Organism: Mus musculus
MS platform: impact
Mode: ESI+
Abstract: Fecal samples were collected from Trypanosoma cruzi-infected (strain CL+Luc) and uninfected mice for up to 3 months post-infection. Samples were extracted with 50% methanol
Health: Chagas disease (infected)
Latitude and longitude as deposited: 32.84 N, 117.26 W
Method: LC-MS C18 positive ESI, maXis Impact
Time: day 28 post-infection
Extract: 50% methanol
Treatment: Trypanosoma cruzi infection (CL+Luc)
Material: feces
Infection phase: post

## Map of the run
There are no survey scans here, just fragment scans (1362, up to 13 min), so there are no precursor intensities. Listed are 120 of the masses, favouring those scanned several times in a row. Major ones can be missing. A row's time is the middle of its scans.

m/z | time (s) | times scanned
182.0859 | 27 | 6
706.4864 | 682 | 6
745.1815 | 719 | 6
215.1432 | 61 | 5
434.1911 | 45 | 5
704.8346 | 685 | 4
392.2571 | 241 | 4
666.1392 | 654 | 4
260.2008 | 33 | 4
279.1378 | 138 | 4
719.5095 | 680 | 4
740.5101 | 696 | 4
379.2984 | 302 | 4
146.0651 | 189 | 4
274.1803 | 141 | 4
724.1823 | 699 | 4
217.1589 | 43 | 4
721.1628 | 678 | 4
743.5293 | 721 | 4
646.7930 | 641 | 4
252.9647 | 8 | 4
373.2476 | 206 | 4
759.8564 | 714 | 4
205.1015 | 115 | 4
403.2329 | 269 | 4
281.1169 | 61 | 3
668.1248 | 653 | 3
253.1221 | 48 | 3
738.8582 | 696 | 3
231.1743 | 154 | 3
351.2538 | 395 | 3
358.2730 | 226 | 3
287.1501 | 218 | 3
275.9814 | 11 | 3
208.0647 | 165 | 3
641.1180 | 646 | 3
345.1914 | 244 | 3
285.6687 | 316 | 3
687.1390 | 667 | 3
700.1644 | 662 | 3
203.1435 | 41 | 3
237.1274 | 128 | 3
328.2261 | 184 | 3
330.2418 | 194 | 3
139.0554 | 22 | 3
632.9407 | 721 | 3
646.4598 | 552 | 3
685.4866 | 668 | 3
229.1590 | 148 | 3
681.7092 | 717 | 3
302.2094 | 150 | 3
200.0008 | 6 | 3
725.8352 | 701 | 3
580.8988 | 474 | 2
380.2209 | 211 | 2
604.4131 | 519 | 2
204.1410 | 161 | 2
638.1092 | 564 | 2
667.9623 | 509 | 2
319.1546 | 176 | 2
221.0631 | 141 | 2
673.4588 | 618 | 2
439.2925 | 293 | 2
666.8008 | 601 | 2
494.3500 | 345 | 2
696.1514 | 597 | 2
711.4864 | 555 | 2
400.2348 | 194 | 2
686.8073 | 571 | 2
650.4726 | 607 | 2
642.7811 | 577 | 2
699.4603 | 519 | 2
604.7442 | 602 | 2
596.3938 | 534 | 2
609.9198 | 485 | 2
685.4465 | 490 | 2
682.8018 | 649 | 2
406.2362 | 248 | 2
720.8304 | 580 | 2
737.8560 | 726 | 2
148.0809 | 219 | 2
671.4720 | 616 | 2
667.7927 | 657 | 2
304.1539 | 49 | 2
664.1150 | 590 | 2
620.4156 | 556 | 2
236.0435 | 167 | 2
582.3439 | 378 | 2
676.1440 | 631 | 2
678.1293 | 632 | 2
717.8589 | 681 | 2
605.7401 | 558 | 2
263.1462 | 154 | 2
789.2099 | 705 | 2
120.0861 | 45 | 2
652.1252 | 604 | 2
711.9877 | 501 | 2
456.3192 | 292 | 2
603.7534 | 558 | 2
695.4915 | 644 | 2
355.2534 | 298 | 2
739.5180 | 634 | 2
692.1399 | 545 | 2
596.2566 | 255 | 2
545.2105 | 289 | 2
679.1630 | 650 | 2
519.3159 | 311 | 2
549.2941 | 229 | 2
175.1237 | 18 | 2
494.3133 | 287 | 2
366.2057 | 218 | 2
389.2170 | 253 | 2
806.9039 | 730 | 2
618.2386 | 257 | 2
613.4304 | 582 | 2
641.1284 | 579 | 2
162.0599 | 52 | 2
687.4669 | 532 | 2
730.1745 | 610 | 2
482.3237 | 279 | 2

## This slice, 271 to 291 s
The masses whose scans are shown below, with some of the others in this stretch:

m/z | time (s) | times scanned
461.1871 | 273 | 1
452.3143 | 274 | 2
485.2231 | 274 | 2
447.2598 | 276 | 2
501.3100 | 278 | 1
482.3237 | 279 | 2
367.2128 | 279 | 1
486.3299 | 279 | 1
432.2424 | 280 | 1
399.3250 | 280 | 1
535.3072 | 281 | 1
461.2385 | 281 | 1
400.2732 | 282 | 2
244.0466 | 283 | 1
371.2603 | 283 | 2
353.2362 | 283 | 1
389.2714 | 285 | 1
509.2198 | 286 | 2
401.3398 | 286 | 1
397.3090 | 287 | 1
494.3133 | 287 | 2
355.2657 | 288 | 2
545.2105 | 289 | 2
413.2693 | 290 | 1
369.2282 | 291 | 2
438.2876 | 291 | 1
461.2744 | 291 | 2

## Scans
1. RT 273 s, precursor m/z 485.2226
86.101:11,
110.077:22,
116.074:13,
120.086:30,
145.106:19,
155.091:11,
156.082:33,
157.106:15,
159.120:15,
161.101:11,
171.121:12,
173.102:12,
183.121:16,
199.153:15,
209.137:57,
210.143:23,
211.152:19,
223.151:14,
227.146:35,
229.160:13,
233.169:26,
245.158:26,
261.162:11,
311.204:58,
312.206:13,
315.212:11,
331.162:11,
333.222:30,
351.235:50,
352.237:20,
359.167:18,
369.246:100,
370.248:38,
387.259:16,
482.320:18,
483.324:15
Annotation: Ion C24H37O8S+, likely [M+H]+ of C24H36O8S; structure open. (p = 0.72). Class: Steroids and steroid derivatives.
Fragment ions: 387.259: C24H35O4+; 369.246: C21H37O3S+; 359.167: C21H27O3S+; 351.235: C21H35O2S+; 331.162: C16H27O5S+; 245.158: C13H25O2S+; 229.160: C16H21O+; 211.152: C13H23S+; 209.137: C13H21S+; 199.153: C12H23S+; 183.121: C11H19S+; 173.102: C9H17OS+; 171.121: C10H19S+; 161.101: C8H17OS+; 159.120: C9H19S+; 157.106: C9H17S+; 155.091: C9H15S+; 145.106: C8H17S+

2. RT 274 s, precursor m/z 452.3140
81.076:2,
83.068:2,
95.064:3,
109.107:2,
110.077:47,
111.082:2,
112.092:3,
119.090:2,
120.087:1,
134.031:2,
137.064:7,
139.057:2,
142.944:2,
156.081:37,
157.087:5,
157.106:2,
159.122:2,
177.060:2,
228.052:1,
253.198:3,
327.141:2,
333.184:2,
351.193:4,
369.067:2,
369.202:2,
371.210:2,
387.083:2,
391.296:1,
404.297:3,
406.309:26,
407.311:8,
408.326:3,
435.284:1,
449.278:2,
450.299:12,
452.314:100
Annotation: Ion C24H42N3O5+, likely [M+H]+ of C24H41N3O5; structure open.

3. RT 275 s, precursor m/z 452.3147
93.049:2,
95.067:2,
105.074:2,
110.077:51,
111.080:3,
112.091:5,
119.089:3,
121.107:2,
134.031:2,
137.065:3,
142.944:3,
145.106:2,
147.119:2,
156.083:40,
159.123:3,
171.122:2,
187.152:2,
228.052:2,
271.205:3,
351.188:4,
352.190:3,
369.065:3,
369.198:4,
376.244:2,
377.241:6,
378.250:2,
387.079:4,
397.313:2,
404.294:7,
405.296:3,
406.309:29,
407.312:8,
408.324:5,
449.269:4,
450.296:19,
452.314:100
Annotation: Ion formula probably C24H42N3O5+.

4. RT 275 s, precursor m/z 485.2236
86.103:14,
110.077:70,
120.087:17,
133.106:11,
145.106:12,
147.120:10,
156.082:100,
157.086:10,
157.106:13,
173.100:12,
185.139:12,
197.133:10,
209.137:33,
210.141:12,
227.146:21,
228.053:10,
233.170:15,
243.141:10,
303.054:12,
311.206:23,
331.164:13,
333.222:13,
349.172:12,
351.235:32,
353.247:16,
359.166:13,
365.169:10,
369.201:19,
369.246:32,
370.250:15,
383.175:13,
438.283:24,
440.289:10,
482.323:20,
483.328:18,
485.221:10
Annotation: Composition C24H37O8S+; not identified further. A better scan would help confirm this.

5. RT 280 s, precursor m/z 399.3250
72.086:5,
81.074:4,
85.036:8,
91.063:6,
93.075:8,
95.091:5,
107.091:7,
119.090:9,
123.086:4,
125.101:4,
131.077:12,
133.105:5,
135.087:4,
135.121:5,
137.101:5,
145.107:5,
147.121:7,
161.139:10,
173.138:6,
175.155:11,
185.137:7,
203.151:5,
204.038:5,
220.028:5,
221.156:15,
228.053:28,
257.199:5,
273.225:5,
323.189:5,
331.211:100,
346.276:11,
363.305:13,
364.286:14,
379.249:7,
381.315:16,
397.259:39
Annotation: Ion formula probably C22H43N2O4+. Another ion of the same compound would help confirm this. Much of the strong signal is not assigned to this ion.

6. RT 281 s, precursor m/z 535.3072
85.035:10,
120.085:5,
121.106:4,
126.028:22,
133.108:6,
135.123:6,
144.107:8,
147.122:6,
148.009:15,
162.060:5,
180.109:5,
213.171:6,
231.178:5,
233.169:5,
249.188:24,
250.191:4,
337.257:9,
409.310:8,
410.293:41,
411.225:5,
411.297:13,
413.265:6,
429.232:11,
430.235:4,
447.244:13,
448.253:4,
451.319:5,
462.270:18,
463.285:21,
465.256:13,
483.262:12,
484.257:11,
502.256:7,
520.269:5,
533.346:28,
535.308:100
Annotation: Ion formula probably C25H47N2O8S+. (p = 0.64).
Fragment ions: 535.308: precursor; 465.256: C22H41O8S+; 447.244: C22H39O7S+; 413.265: C21H37N2O6+; 411.225: C22H35O5S+; 231.178: C13H27OS+; 162.060: C6H12NO2S+; 148.009: C4H6NO3S+; 147.122: C8H19S+; 120.085: C5H14NS+
Structure candidates for C25H46N2O8S [M+H]+, most likely first: C[N+](C)(C)CC(CC(=O)[O-])OC(=O)CCCCCCCC=CCCCCCC(=O)NCCS(=O)(=O)O (in silico) (0.22); something else (0.78)

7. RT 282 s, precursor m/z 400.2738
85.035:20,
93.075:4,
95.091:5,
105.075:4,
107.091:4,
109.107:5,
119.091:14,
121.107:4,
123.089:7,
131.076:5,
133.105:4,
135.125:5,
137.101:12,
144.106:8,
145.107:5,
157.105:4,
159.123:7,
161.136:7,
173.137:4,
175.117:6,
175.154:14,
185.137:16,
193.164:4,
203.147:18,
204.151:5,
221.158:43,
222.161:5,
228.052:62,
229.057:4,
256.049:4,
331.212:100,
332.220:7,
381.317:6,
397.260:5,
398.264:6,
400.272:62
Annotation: Composition C21H38NO6+; not identified further. Much of the strong signal is not assigned to this ion.

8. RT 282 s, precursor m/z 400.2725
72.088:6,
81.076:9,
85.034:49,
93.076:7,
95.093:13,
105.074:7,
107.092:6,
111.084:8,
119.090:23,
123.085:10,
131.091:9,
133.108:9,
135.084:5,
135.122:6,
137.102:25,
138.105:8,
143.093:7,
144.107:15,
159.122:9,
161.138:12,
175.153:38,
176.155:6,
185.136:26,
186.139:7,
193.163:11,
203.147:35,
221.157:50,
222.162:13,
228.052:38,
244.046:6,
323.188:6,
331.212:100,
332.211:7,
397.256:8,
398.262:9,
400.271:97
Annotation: Composition C21H38NO6+; not identified further. Much of the strong signal is not assigned to this ion.

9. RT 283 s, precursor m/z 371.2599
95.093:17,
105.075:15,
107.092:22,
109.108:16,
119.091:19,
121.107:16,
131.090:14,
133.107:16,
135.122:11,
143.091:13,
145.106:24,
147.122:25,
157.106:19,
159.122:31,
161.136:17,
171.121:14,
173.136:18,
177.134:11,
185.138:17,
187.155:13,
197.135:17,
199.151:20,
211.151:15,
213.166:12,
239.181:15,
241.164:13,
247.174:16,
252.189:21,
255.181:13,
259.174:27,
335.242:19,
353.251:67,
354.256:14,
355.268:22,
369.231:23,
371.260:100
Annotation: Composition C24H35O3+; not identified further. Much of the strong signal is not assigned to this ion.

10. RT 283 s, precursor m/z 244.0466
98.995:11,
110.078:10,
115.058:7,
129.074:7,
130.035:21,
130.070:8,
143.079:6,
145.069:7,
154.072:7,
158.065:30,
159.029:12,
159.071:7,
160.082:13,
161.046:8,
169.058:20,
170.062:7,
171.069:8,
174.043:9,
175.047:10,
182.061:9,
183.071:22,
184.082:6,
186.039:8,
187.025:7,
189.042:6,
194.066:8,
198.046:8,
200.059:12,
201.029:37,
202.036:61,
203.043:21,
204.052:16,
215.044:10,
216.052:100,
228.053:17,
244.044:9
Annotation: Losses from the precursor: CO to 216.052, C2H2O to 202.036. Tentative formulas, best first: C10H14NO2S2+ 0.31.

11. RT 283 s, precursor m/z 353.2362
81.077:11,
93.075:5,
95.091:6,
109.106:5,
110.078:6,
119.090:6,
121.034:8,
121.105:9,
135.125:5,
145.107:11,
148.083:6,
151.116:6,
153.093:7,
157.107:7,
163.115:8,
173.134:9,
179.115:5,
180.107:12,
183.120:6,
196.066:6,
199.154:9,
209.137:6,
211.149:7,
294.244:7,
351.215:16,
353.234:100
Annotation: Composition C20H33O5+; not identified further. A better scan would help confirm this.

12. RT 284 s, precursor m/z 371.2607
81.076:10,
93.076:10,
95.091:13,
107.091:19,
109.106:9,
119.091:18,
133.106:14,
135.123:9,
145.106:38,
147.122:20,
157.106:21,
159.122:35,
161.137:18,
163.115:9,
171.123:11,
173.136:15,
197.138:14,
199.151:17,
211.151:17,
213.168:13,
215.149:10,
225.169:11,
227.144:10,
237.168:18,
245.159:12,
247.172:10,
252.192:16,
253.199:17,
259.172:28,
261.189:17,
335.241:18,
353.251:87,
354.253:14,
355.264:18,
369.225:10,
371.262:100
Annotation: Composition C24H35O3+; not identified further. Much of the strong signal is not assigned to this ion.

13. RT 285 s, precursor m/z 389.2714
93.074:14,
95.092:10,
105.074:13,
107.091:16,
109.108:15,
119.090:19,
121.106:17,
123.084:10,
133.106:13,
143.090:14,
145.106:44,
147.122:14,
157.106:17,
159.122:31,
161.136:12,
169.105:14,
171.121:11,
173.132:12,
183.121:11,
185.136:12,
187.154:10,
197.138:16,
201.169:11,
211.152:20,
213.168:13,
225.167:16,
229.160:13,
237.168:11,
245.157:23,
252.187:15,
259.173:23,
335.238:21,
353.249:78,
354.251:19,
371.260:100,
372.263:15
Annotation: Composition C24H37O4+; not identified further. Much of the strong signal is not assigned to this ion.

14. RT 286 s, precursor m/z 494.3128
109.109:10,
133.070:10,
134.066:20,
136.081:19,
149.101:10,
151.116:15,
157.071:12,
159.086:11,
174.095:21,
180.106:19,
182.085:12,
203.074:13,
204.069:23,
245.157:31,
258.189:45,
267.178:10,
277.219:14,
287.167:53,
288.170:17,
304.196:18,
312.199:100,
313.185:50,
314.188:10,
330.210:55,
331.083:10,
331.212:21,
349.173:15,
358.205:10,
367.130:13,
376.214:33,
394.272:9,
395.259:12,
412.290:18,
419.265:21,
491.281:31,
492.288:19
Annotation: Ion formula probably C27H44NO7+. The call may need more than this one scan.

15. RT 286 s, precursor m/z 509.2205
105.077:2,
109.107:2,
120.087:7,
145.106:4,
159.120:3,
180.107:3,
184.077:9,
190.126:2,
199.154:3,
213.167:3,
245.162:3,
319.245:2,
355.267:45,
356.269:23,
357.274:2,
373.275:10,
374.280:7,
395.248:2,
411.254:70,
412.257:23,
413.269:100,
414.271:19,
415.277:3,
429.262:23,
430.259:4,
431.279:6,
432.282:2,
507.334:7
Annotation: Ion formula probably C24H38NaO8S+. (p = 0.64). Class: Steroids and steroid derivatives.
Fragment ions: 429.262: C24H38NaO5+; 413.269: C24H38NaO4+; 411.254: C24H36NaO4+; 373.275: C22H38NaO3+; 145.106: C8H17S+
Structure candidates for C24H38O8S [M+Na]+, most likely first: CC(CCC(=O)O)C1CCC2C3C(OS(=O)(=O)O)CC4CC(=O)CCC4(C)C3CC(O)C12C (0.35); something else (0.65)

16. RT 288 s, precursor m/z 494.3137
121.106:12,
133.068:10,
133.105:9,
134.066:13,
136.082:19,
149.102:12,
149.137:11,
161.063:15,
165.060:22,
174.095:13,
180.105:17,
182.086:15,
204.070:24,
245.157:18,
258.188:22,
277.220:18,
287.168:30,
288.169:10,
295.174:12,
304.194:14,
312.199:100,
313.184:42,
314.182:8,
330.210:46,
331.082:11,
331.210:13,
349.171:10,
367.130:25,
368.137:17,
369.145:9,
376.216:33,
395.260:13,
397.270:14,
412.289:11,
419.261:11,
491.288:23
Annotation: Ion formula probably C27H44NO7+. The call may need more than this one scan.

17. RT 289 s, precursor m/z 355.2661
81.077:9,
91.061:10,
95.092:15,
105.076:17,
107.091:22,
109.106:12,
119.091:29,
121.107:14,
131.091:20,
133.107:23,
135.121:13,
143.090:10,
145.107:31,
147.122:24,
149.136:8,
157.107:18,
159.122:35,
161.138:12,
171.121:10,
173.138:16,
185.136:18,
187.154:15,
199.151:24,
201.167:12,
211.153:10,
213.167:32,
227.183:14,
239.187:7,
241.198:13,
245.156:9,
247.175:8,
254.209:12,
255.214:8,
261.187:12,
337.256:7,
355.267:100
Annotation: Composition C24H35O2+; not identified further. Much of the strong signal is not assigned to this ion.

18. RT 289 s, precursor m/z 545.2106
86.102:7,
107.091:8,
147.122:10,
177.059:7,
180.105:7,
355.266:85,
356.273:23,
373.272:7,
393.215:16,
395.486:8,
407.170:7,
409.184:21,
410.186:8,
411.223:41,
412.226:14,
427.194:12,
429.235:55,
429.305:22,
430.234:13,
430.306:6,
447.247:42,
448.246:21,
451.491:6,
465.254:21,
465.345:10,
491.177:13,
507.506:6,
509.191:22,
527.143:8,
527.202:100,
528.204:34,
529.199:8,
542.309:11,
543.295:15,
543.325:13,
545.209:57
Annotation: Losses from the precursor: H2O to 527.202, 2 H2O to 509.191, 3 H2O to 491.177, SO3 to 465.254.

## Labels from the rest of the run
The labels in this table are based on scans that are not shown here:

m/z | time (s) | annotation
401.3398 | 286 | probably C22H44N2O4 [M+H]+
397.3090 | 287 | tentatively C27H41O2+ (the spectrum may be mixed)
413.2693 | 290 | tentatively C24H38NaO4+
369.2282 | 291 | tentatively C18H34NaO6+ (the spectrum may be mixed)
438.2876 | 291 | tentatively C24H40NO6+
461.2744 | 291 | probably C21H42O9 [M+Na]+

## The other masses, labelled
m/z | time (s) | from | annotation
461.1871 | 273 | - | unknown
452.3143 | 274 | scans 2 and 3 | probably C24H41N3O5 [M+H]+
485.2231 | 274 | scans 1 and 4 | probably C24H36O8S [M+H]+
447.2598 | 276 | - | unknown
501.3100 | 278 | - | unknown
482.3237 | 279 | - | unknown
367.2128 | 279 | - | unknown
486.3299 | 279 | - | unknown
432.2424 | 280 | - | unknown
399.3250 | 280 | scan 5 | tentatively C22H43N2O4+ (the spectrum may be mixed)
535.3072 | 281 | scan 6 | tentatively C25H47N2O8S+
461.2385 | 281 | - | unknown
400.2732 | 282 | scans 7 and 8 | probably C21H38NO6+ (the spectrum may be mixed)
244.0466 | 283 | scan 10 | unknown
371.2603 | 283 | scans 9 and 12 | probably C24H35O3+ (the spectrum may be mixed)
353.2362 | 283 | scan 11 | probably C20H33O5+
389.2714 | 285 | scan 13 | probably C24H37O4+ (the spectrum may be mixed)
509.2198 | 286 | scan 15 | tentatively C24H38NaO8S+
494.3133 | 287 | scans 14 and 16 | tentatively C27H44NO7+
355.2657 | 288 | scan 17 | probably C24H35O2+ (the spectrum may be mixed)
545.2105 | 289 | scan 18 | unknown